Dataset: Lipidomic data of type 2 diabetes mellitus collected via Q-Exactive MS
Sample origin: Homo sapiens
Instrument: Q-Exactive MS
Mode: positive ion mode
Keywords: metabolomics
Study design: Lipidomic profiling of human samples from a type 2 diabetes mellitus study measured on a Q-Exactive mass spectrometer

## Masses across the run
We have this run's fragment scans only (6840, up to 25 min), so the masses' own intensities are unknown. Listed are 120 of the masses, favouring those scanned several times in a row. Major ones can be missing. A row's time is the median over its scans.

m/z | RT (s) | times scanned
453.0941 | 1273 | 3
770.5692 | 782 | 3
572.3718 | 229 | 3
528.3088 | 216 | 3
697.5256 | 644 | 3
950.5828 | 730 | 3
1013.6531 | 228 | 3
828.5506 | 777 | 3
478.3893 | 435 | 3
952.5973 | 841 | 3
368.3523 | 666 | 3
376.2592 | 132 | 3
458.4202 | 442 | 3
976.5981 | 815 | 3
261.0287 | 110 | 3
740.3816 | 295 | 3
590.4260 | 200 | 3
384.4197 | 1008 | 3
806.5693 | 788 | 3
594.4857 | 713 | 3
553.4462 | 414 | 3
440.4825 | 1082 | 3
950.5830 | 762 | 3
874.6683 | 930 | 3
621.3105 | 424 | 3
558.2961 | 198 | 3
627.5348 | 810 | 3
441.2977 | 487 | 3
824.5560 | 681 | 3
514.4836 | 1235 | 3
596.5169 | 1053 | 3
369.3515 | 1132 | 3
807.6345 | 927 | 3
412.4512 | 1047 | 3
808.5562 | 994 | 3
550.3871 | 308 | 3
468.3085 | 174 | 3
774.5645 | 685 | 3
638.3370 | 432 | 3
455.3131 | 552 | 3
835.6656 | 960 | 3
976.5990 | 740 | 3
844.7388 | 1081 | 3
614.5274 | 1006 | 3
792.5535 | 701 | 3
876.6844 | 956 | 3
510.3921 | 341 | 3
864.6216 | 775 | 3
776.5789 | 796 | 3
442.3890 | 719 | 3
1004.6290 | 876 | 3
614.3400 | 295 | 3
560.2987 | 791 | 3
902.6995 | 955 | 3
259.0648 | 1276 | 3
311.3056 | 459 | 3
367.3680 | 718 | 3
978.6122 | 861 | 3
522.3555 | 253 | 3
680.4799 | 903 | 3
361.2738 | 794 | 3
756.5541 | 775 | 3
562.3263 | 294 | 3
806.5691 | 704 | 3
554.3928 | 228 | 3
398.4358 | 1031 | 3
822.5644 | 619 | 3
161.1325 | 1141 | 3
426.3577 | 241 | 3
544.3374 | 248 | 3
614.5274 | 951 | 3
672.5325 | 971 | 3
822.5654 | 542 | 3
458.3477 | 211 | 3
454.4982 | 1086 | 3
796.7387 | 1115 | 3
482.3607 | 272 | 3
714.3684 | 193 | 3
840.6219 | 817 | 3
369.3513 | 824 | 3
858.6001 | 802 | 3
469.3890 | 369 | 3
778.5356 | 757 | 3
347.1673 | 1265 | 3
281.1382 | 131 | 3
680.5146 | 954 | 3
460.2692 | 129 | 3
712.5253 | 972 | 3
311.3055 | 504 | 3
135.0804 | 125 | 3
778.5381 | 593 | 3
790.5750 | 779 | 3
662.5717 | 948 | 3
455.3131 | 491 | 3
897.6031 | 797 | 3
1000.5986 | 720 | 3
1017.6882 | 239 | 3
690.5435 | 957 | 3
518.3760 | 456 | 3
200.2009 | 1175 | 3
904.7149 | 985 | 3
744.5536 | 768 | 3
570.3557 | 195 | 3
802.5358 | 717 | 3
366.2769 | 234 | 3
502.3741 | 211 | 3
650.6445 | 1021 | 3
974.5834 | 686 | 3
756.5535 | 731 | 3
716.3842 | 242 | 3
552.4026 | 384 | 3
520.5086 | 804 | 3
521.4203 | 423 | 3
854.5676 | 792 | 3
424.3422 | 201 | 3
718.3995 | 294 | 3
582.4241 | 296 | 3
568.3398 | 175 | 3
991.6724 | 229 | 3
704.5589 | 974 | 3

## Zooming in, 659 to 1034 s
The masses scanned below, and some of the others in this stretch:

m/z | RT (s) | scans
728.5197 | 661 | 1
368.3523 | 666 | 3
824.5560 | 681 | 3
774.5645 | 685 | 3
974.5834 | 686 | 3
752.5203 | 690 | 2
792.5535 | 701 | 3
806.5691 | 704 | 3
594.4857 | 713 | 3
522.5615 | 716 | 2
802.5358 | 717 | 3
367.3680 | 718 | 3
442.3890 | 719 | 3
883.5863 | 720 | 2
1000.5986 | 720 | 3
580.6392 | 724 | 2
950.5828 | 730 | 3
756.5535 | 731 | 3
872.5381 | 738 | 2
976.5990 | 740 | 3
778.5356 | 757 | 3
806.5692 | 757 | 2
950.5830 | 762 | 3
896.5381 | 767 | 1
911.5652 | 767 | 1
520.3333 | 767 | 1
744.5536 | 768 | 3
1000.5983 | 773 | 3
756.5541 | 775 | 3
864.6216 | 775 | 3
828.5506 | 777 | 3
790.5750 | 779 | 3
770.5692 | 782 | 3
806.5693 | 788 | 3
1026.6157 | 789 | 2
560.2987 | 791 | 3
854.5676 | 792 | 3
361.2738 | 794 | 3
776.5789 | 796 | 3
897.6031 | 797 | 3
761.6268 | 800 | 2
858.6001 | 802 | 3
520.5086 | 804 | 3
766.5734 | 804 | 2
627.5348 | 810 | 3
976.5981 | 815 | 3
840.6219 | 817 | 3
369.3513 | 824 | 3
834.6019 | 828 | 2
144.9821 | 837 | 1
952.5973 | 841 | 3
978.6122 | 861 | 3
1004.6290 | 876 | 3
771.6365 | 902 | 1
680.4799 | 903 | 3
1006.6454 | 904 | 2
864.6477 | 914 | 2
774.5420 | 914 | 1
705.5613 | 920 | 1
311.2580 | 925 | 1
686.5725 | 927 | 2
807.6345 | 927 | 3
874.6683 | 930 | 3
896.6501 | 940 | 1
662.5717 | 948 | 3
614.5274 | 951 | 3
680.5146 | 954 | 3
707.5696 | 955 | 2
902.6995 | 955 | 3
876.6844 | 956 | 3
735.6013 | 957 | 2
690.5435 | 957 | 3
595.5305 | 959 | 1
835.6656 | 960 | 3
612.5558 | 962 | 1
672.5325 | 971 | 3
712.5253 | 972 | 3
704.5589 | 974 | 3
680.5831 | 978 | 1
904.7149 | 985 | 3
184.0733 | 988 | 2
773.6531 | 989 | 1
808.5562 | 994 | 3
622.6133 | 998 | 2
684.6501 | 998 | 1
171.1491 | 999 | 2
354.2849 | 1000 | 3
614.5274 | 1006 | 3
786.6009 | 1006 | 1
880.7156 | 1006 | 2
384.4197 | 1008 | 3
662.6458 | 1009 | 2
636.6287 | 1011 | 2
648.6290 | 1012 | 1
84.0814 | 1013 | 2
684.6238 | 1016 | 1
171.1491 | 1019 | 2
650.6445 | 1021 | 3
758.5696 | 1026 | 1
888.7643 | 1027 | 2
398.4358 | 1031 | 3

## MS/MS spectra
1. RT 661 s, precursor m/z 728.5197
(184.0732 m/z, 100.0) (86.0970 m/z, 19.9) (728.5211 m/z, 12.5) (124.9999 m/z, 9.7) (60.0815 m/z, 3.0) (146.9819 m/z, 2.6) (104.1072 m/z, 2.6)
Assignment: C40H75NO8P+; most likely C40H74NO8P as [M+H]+. No structure assigned. (p = 0.94). Likely class: Glycerophospholipids.
Fragment ions:
- 86.0970 = C5H12N+
- 124.9999 = C2H6O4P+
- 184.0732 = C5H15NO4P+
- 728.5211 = precursor

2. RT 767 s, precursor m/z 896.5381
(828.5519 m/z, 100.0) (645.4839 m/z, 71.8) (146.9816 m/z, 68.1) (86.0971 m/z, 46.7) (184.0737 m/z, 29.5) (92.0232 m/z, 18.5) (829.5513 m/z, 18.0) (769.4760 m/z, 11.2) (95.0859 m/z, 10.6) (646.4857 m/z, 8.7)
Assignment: Low-mass fragments fit 95.0859 C7H11+, 86.0971 C5H12N+. No formula scored well. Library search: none.

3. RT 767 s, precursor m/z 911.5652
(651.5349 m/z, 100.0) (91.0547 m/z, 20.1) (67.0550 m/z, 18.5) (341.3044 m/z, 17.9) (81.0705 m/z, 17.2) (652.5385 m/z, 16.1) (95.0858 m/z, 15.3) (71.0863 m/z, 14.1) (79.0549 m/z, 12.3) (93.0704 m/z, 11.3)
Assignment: Probably PI 40:6, C49H83O13P, as [M+H]+. (p = 0.88).
Fragment ions:
- 67.0550 = C5H7+
- 71.0863 = C5H11+
- 79.0549 = C6H7+
- 81.0705 = C6H9+
- 91.0547 = C7H7+
- 93.0704 = C7H9+
- 95.0858 = C7H11+

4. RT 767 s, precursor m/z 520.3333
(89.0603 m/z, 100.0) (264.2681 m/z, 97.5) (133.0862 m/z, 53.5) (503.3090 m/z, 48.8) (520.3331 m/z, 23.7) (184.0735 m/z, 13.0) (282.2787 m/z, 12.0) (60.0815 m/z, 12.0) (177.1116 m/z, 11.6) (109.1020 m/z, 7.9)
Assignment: [M+NH4]+ of C22H46O12, probably undecaethylene glycol, OCCOCCOCCOCCOCCOCCOCCOCCOCCOCCOCCO. A better scan would help confirm this. (p = 0.71).
Fragment ions:
- 89.0603 = C4H9O2+ (piece *CCOCCO)
- 109.1020 = C8H13+
- 133.0862 = C6H13O3+ (piece *CCOCCOCCO)
- 503.3090 = C22H47O12+ (NH3 lost)
- 520.3331 = precursor
Candidates for C22H46O12 [M+NH4]+, with the chance of each:
- 0.71 undecaethylene glycol, OCCOCCOCCOCCOCCOCCOCCOCCOCCOCCOCCO
- 0.29 something else

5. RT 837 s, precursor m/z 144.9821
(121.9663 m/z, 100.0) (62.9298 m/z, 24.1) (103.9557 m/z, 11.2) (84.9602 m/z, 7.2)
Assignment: Likely inorganic or metal-containing ion. (p = 0.80)

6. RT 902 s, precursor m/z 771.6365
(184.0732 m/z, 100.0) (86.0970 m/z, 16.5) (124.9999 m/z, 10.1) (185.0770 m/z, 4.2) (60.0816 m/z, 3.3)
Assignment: SM 39:2;O2, C44H87N2O6P, [M+H]+; sphingomyelin by its class-specific fragments.
Fragment ions:
- 86.0970 = C5H12N+
- 124.9999 = C2H6O4P+
- 184.0732 = C5H15NO4P+

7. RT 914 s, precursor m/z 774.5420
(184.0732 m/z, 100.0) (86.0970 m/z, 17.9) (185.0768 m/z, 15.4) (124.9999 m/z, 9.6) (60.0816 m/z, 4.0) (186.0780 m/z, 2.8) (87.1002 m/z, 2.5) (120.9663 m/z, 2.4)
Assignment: Ion formula C43H78NNaO7P+; adduct and structure open. (p = 0.92). Likely class: Glycerophospholipids. This ion alone may not settle the call.
Fragment ions:
- 86.0970 = C5H12N+

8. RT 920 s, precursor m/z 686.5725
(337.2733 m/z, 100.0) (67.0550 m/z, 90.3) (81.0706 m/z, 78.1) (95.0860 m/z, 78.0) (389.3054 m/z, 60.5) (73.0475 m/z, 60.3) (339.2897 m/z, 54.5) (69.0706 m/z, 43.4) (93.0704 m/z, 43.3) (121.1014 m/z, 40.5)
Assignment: diacylglycerol; DG 40:6; C43H72O5; [M+NH4]+.
Fragment ions:
- 67.0550 = C5H7+
- 69.0706 = C5H9+
- 81.0706 = C6H9+
- 93.0704 = C7H9+
- 95.0860 = C7H11+
- 121.1014 = C9H13+
- 339.2897 = C21H39O3+
- 389.3054 = C25H41O3+

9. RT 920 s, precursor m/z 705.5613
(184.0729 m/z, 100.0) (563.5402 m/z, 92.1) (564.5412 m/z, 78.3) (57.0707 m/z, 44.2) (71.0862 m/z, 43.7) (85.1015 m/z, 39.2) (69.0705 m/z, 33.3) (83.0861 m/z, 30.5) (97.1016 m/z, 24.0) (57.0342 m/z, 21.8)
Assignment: Low-mass fragments fit 97.1016 C7H13+, 85.1015 C6H13+, 83.0861 C6H11+, 71.0862 C5H11+, 69.0705 C5H9+. No formula scored well. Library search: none.

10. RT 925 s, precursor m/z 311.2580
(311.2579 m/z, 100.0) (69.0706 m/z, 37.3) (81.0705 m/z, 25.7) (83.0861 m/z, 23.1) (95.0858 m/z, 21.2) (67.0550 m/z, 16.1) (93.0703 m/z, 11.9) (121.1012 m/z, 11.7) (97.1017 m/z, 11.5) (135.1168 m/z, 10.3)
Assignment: Ion formula C19H35O3+; adduct and structure open. Possibly formed in the source. (p = 1.00).
Fragment ions:
- 67.0550 = C5H7+
- 69.0706 = C5H9+
- 81.0705 = C6H9+
- 83.0861 = C6H11+
- 93.0703 = C7H9+
- 95.0858 = C7H11+
- 97.1017 = C7H13+
- 121.1012 = C9H13+
- 135.1168 = C10H15+
- 311.2579 = precursor

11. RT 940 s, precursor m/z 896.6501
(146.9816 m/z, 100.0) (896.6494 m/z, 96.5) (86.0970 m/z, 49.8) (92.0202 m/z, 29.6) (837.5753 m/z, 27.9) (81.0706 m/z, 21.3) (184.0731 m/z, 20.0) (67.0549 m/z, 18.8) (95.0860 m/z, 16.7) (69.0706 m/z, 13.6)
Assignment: Lipid PC O-44:7 (C52H92NO7P, [M+Na]+); chains and positions are not fixed. This ion alone may not settle the call. (p = 0.91).
Fragment ions:
- 67.0549 = C5H7+
- 69.0706 = C5H9+
- 81.0706 = C6H9+
- 86.0970 = C5H12N+
- 95.0860 = C7H11+
- 146.9816 = C2H5NaO4P+
- 896.6494 = precursor

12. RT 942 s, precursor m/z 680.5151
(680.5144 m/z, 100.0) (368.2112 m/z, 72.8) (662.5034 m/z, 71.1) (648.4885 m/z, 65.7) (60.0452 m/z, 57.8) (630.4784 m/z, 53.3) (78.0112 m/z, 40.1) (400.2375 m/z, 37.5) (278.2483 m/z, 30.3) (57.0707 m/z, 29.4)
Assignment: No formula scored well. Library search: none.

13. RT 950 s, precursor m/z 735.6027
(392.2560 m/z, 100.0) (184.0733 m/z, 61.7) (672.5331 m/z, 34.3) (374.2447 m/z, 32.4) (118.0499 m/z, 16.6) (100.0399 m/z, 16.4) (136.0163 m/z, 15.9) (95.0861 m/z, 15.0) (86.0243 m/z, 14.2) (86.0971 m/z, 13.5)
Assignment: Low-mass fragments fit 118.0499 C4H8NO3+, 100.0399 C4H6NO2+, 95.0861 C7H11+, 86.0971 C5H12N+, 86.0243 C3H4NO2+. Formula candidates: C40H84N2O7P+, score 0.10. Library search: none.

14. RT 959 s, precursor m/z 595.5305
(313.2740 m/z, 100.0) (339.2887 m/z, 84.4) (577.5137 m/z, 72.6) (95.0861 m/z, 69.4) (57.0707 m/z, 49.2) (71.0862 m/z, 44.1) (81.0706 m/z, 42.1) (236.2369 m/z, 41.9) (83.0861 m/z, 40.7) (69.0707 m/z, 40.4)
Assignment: C37H71O5+; most likely C37H70O5 as [M+H]+. No structure assigned. (p = 0.95). Likely class: Glycerolipids.
Fragment ions:
- 57.0707 = C4H9+
- 69.0707 = C5H9+
- 71.0862 = C5H11+
- 81.0706 = C6H9+
- 83.0861 = C6H11+
- 95.0861 = C7H11+
- 313.2740 = C19H37O3+

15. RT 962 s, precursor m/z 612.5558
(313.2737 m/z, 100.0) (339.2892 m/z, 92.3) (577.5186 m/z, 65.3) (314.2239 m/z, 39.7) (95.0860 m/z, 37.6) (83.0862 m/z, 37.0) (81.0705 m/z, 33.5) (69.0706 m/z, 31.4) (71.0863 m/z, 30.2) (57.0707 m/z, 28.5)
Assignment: Appears at about the same time as scan 14, and together they fit one molecule, C37H70O5, as [M+H]+ there and [M+NH4]+ here. [M+NH4]+ of DG 16:0_18:1, C37H70O5 (rule-based lipid annotation).
Fragment ions:
- 57.0707 = C4H9+
- 69.0706 = C5H9+
- 71.0863 = C5H11+
- 81.0705 = C6H9+
- 83.0862 = C6H11+
- 95.0860 = C7H11+

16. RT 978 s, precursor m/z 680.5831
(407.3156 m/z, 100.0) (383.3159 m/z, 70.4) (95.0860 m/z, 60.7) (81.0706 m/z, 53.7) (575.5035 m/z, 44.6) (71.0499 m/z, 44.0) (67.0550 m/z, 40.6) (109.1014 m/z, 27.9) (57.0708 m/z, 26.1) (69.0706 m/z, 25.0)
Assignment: C41H78NO6+; most likely C41H74O6 as [M+NH4]+. No structure assigned. (p = 0.98). Likely class: Glycerolipids.
Fragment ions:
- 57.0708 = C4H9+
- 67.0550 = C5H7+
- 69.0706 = C5H9+
- 71.0499 = C4H7O+
- 81.0706 = C6H9+
- 95.0860 = C7H11+
- 109.1014 = C8H13+
- 383.3159 = C23H43O4+
- 407.3156 = C25H43O4+
- 575.5035 = C37H67O4+

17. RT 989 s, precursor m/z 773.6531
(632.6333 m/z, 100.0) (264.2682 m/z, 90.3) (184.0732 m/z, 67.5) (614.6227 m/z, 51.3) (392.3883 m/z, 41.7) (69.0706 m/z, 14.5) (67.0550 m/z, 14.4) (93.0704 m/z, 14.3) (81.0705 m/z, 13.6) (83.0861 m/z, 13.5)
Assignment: Ion formula C44H90N2O6P+; adduct and structure open.

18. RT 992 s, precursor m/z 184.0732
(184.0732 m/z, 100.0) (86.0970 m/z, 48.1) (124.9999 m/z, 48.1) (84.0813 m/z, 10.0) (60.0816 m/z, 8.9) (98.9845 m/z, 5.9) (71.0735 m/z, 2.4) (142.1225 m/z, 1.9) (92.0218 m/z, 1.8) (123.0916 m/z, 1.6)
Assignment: Ion formula C5H15NO4P+; adduct and structure open. (p = 1.00).
Fragment ions:
- 60.0816 = C3H10N+
- 84.0813 = C5H10N+
- 86.0970 = C5H12N+ (H3PO4 lost)
- 98.9845 = H4O4P+ (C5H11N lost)
- 124.9999 = C2H6O4P+ (C3H9N lost)
- 184.0732 = precursor

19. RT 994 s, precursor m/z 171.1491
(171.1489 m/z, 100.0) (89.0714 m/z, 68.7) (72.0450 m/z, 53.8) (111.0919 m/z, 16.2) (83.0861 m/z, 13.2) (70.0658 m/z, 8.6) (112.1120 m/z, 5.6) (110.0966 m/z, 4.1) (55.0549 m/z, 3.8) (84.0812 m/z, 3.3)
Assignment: C9H19N2O+; most likely C9H18N2O as [M+H]+. No structure assigned. (p = 0.92).
Fragment ions:
- 55.0549 = C4H7+
- 70.0658 = C4H8N+
- 72.0450 = C3H6NO+ (C6H13N lost)
- 83.0861 = C6H11+ (C3H8N2O lost)
- 84.0812 = C5H10N+ (C4H9NO lost)
- 89.0714 = C3H9N2O+ (C6H10 lost)
- 110.0966 = C7H12N+ (C2H7NO lost)
- 111.0919 = C6H11N2+ (C3H8O lost)
- 112.1120 = C7H14N+ (C2H5NO lost)
- 171.1489 = precursor
Candidates for C9H18N2O [M+H]+, with the chance of each:
- 0.28 3-Cyclohexyl-1,1-dimethylurea, CN(C)C(=O)NC1CCCCC1
- 0.72 something else

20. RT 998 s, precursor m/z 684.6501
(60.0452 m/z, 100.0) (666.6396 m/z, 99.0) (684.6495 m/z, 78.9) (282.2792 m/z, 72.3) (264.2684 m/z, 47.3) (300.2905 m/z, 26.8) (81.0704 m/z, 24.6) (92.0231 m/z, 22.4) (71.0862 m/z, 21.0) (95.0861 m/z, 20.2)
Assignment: C42H86NO5+; most likely C42H85NO5 as [M+H]+. No structure assigned. (p = 0.96).
Fragment ions:
- 60.0452 = C2H6NO+
- 71.0862 = C5H11+
- 81.0704 = C6H9+
- 95.0861 = C7H11+
- 282.2792 = C18H36NO+
- 300.2905 = C18H38NO2+
- 666.6396 = C42H84NO4+ (H2O lost)
- 684.6495 = precursor

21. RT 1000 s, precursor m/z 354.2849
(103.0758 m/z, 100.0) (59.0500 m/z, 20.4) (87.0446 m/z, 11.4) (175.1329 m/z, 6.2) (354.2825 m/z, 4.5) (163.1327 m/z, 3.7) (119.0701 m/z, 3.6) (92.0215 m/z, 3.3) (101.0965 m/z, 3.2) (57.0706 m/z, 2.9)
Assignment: C17H40NO6+; most likely C17H36O6 as [M+NH4]+. No structure assigned. (p = 0.95). Likely class: Organooxygen compounds.
Fragment ions:
- 59.0500 = C3H7O+
- 87.0446 = C4H7O2+
- 103.0758 = C5H11O2+
- 175.1329 = C9H19O3+
- 354.2825 = precursor
Candidates for C17H36O6 [M+NH4]+, with the chance of each:
- 0.42 CCCCOCCOCCOCOCCOCCOCCCC
- 0.58 something else

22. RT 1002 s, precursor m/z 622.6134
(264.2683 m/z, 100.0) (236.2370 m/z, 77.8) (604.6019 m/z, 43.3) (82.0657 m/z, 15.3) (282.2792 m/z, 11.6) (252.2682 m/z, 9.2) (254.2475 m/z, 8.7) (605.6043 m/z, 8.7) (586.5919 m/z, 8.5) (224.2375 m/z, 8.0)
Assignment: Fragments are those of a ceramide. Mass fits Cer 40:1;O2, C40H79NO3, as [M+H]+.
Fragment ions:
- 82.0657 = C5H8N+
- 224.2375 = C15H30N+
- 282.2792 = C18H36NO+

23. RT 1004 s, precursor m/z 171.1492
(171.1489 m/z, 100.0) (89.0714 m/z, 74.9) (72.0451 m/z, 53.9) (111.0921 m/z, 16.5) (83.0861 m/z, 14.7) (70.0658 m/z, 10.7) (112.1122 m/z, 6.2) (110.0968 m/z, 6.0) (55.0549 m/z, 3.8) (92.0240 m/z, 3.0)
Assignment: C9H19N2O+; most likely C9H18N2O as [M+H]+. No structure assigned. (p = 0.92).
Fragment ions:
- 55.0549 = C4H7+
- 70.0658 = C4H8N+
- 72.0451 = C3H6NO+ (C6H13N lost)
- 83.0861 = C6H11+ (C3H8N2O lost)
- 89.0714 = C3H9N2O+ (C6H10 lost)
- 110.0968 = C7H12N+ (C2H7NO lost)
- 111.0921 = C6H11N2+ (C3H8O lost)
- 112.1122 = C7H14N+ (C2H5NO lost)
- 171.1489 = precursor
Candidates for C9H18N2O [M+H]+, with the chance of each:
- 0.28 3-Cyclohexyl-1,1-dimethylurea, CN(C)C(=O)NC1CCCCC1
- 0.72 something else

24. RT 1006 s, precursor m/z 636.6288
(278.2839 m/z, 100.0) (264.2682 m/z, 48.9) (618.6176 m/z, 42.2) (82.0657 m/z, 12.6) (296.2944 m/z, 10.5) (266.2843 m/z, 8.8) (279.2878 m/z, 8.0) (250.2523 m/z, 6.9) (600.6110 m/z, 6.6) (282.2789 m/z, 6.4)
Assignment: Fragments are those of a ceramide. Mass fits Cer 41:1;O2, C41H81NO3, as [M+H]+.
Fragment ions:
- 82.0657 = C5H8N+
- 266.2843 = C18H36N+
- 600.6110 = C41H78NO+ (2 H2O lost)

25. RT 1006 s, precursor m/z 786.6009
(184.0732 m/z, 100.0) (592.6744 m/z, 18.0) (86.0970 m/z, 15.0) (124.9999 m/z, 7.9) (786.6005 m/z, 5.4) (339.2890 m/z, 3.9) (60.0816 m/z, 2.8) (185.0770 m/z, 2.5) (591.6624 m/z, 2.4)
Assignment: [M+H]+ of PC 36:2, C44H84NO8P (rule-based lipid annotation).
Fragment ions:
- 86.0970 = C5H12N+
- 124.9999 = C2H6O4P+
- 184.0732 = C5H15NO4P+
- 786.6005 = precursor

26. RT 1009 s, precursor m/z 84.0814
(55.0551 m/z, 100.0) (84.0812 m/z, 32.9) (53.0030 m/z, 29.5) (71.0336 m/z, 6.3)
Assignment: Ion formula C5H10N+; adduct and structure open. (p = 0.92).
Fragment ions:
- 55.0551 = C4H7+ (CH3N lost)
- 84.0812 = precursor

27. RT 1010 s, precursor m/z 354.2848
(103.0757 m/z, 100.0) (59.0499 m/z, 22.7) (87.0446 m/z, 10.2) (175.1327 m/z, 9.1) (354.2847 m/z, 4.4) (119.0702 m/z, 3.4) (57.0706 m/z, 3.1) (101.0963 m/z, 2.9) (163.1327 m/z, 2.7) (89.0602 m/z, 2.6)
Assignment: C17H40NO6+; most likely C17H36O6 as [M+NH4]+. No structure assigned. (p = 0.95). Likely class: Organooxygen compounds.
Fragment ions:
- 59.0499 = C3H7O+
- 87.0446 = C4H7O2+
- 103.0757 = C5H11O2+
- 175.1327 = C9H19O3+
- 354.2847 = precursor
Candidates for C17H36O6 [M+NH4]+, with the chance of each:
- 0.42 CCCCOCCOCCOCOCCOCCOCCCC
- 0.58 something else

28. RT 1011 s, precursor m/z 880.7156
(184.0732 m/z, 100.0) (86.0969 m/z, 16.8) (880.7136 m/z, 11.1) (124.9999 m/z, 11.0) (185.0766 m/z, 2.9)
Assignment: Level 3: PC O-44:4 | C52H98NO7P | [M+H]+.
Fragment ions:
- 86.0969 = C5H12N+
- 124.9999 = C2H6O4P+
- 184.0732 = C5H15NO4P+
- 880.7136 = precursor

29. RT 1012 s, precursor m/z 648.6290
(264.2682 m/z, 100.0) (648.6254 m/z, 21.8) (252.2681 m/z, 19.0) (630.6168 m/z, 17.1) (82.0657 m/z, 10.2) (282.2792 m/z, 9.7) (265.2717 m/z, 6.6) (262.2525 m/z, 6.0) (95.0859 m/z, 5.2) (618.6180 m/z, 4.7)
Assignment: [M+H]+ of Cer 18:1;O2/24:1, C42H81NO3 (rule-based lipid annotation).
Fragment ions:
- 82.0657 = C5H8N+
- 95.0859 = C7H11+
- 282.2792 = C18H36NO+
- 648.6254 = precursor

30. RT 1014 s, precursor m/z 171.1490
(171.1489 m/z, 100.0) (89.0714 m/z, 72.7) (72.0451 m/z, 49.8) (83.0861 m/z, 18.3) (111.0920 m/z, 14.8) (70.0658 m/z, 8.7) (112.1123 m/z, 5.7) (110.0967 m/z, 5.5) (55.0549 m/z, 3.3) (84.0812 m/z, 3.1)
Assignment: C9H19N2O+; most likely C9H18N2O as [M+H]+. No structure assigned. (p = 0.92).
Fragment ions:
- 55.0549 = C4H7+
- 70.0658 = C4H8N+
- 72.0451 = C3H6NO+ (C6H13N lost)
- 83.0861 = C6H11+ (C3H8N2O lost)
- 84.0812 = C5H10N+ (C4H9NO lost)
- 89.0714 = C3H9N2O+ (C6H10 lost)
- 110.0967 = C7H12N+ (C2H7NO lost)
- 111.0920 = C6H11N2+ (C3H8O lost)
- 112.1123 = C7H14N+ (C2H5NO lost)
- 171.1489 = precursor
Candidates for C9H18N2O [M+H]+, with the chance of each:
- 0.28 3-Cyclohexyl-1,1-dimethylurea, CN(C)C(=O)NC1CCCCC1
- 0.72 something else

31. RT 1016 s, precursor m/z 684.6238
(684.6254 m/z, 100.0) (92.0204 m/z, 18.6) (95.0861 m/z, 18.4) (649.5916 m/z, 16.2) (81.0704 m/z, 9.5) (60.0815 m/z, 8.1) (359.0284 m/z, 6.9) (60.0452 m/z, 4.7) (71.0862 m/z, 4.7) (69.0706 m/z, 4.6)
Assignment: Best ion formula, uncertain: C43H83NNaO3+. This ion alone may not settle the call. (p = 0.73).
Fragment ions:
- 60.0452 = C2H6NO+
- 60.0815 = C3H10N+
- 69.0706 = C5H9+
- 71.0862 = C5H11+
- 81.0704 = C6H9+
- 95.0861 = C7H11+
- 684.6254 = precursor

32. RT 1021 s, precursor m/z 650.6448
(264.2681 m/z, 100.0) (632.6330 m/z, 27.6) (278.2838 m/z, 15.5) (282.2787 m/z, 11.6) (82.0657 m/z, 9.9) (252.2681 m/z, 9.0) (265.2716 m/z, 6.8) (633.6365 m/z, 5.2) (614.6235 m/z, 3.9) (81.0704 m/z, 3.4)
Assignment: Cer 18:1;O2/24:0, C42H83NO3, [M+H]+; ceramide by its class-specific fragments.
Fragment ions:
- 82.0657 = C5H8N+

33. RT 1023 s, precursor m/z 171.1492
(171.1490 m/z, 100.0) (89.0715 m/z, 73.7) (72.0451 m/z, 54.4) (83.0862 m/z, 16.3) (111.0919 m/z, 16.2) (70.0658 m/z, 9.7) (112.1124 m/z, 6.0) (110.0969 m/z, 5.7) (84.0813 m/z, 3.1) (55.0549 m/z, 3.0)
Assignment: C9H19N2O+; most likely C9H18N2O as [M+H]+. No structure assigned. (p = 0.92).
Fragment ions:
- 55.0549 = C4H7+
- 70.0658 = C4H8N+
- 72.0451 = C3H6NO+ (C6H13N lost)
- 83.0862 = C6H11+ (C3H8N2O lost)
- 84.0813 = C5H10N+ (C4H9NO lost)
- 89.0715 = C3H9N2O+ (C6H10 lost)
- 110.0969 = C7H12N+ (C2H7NO lost)
- 111.0919 = C6H11N2+ (C3H8O lost)
- 112.1124 = C7H14N+ (C2H5NO lost)
- 171.1490 = precursor
Candidates for C9H18N2O [M+H]+, with the chance of each:
- 0.28 3-Cyclohexyl-1,1-dimethylurea, CN(C)C(=O)NC1CCCCC1
- 0.72 something else

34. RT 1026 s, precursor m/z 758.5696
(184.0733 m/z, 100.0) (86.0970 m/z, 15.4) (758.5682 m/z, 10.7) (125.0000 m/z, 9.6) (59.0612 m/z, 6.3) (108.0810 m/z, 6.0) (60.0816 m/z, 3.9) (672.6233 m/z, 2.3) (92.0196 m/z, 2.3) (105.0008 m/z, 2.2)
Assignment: Fragments are those of a phosphatidylcholine. Mass fits PC 34:2, C42H80NO8P, as [M+H]+.
Fragment ions:
- 86.0970 = C5H12N+
- 108.0810 = C7H10N+
- 125.0000 = C2H6O4P+
- 184.0733 = C5H15NO4P+
- 758.5682 = precursor

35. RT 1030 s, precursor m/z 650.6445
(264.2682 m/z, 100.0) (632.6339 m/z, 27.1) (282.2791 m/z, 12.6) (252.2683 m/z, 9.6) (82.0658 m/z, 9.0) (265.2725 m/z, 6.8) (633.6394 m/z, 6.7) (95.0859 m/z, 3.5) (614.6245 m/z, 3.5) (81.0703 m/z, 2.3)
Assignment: ceramide; Cer 18:1;O2/24:0; C42H83NO3; [M+H]+.
Fragment ions:
- 82.0658 = C5H8N+
- 282.2791 = C18H36NO+

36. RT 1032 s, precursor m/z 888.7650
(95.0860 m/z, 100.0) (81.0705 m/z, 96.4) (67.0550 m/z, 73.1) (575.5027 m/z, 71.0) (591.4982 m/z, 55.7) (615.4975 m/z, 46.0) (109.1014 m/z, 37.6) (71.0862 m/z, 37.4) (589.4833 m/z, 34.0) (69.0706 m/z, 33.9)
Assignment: Best ion formula, uncertain: C55H102NO7+.
Fragment ions:
- 67.0550 = C5H7+
- 69.0706 = C5H9+
- 71.0862 = C5H11+
- 81.0705 = C6H9+
- 95.0860 = C7H11+
- 109.1014 = C8H13+
- 589.4833 = C37H65O5+

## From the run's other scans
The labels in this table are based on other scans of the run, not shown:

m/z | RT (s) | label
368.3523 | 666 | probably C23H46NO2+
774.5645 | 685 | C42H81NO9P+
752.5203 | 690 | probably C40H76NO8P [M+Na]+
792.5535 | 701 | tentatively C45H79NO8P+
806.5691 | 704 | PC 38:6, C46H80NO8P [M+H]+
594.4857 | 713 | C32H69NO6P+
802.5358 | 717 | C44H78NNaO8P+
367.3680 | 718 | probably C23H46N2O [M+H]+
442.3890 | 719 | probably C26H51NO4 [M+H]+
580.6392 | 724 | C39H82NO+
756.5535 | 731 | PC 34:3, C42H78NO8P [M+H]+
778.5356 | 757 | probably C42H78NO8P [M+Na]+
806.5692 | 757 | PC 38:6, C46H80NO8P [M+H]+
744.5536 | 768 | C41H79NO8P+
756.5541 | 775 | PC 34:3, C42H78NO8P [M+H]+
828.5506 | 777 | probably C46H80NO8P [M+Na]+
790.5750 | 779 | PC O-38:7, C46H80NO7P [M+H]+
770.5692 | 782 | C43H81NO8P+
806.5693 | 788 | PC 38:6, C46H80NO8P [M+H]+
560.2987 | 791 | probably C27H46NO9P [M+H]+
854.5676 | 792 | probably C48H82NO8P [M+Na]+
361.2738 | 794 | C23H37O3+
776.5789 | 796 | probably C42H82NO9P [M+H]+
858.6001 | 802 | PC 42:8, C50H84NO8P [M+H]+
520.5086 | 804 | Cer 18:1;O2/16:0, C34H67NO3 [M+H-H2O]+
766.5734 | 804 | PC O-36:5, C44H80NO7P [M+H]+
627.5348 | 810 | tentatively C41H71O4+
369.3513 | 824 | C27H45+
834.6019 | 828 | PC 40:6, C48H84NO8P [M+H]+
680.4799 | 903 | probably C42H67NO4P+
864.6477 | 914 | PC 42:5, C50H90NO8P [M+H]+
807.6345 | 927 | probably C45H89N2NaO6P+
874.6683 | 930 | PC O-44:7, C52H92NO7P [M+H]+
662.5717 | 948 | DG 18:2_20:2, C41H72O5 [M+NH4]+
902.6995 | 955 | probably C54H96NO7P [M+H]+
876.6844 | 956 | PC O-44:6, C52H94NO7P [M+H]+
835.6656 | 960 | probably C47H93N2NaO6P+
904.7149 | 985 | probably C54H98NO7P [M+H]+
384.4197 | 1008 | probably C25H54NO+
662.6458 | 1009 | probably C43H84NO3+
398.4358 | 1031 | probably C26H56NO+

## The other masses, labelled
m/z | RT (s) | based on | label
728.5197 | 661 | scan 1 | probably C40H74NO8P [M+H]+
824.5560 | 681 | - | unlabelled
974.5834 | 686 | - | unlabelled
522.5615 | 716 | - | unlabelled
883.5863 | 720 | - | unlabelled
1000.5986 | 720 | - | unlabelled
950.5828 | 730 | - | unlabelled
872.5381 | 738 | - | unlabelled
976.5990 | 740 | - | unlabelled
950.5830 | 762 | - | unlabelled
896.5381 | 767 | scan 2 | unlabelled
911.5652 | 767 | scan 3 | likely PI 40:6, C49H83O13P [M+H]+
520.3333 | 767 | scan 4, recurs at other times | likely undecaethylene glycol, C22H46O12 [M+NH4]+, usually a lab contaminant (perhaps background, or a peak's tail)
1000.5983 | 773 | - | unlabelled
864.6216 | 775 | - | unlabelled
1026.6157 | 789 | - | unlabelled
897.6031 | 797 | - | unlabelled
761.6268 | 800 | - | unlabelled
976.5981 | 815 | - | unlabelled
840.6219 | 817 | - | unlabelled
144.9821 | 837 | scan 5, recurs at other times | probably an inorganic or metal-containing ion (perhaps background, or a peak's tail)
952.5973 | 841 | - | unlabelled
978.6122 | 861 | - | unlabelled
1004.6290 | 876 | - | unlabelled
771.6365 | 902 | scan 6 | SM 39:2;O2, C44H87N2O6P [M+H]+
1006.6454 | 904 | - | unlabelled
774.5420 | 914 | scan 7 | probably C43H78NNaO7P+
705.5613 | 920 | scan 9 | unlabelled
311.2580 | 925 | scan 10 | C19H35O3+
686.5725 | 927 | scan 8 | DG 40:6, C43H72O5 [M+NH4]+
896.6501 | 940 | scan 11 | likely PC O-44:7, C52H92NO7P [M+Na]+
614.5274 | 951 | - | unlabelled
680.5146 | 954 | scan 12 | unlabelled
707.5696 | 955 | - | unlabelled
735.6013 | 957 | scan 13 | unlabelled
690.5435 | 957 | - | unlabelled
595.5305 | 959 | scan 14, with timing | probably [M+H]+ of the molecule that gives 612.5558 (DG 16:0_18:1)
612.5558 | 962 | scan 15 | DG 16:0_18:1, C37H70O5 [M+NH4]+
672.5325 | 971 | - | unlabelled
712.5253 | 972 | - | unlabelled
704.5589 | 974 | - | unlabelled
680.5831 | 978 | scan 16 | probably C41H74O6 [M+NH4]+
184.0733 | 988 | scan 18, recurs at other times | C5H15NO4P+ (perhaps background, or a peak's tail)
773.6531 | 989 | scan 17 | probably C44H90N2O6P+
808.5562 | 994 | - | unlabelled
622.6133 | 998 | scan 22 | Cer 40:1;O2, C40H79NO3 [M+H]+
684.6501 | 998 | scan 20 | probably C42H85NO5 [M+H]+
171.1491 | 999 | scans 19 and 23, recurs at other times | probably C9H18N2O [M+H]+ (perhaps background, or a peak's tail)
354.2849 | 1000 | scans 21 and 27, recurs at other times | probably C17H36O6 [M+NH4]+ (perhaps background, or a peak's tail)
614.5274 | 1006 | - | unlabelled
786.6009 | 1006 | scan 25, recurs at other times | PC 36:2, C44H84NO8P [M+H]+ (perhaps background, or a peak's tail)
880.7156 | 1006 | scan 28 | PC O-44:4, C52H98NO7P [M+H]+
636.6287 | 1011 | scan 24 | Cer 41:1;O2, C41H81NO3 [M+H]+
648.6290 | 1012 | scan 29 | Cer 18:1;O2/24:1, C42H81NO3 [M+H]+
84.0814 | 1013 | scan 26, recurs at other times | C5H10N+ (perhaps background, or a peak's tail)
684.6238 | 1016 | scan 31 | tentatively C43H83NNaO3+
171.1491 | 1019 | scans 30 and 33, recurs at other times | probably C9H18N2O [M+H]+ (perhaps background, or a peak's tail)
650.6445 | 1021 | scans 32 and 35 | Cer 18:1;O2/24:0, C42H83NO3 [M+H]+
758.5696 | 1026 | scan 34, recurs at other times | PC 34:2, C42H80NO8P [M+H]+ (perhaps background, or a peak's tail)
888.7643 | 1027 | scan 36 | tentatively C55H102NO7+

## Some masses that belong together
- At 962 s, 2 masses probably come from one molecule, DG 16:0_18:1 (C37H70O5): 612.5558 [M+NH4]+ and 595.5305 [M+H]+.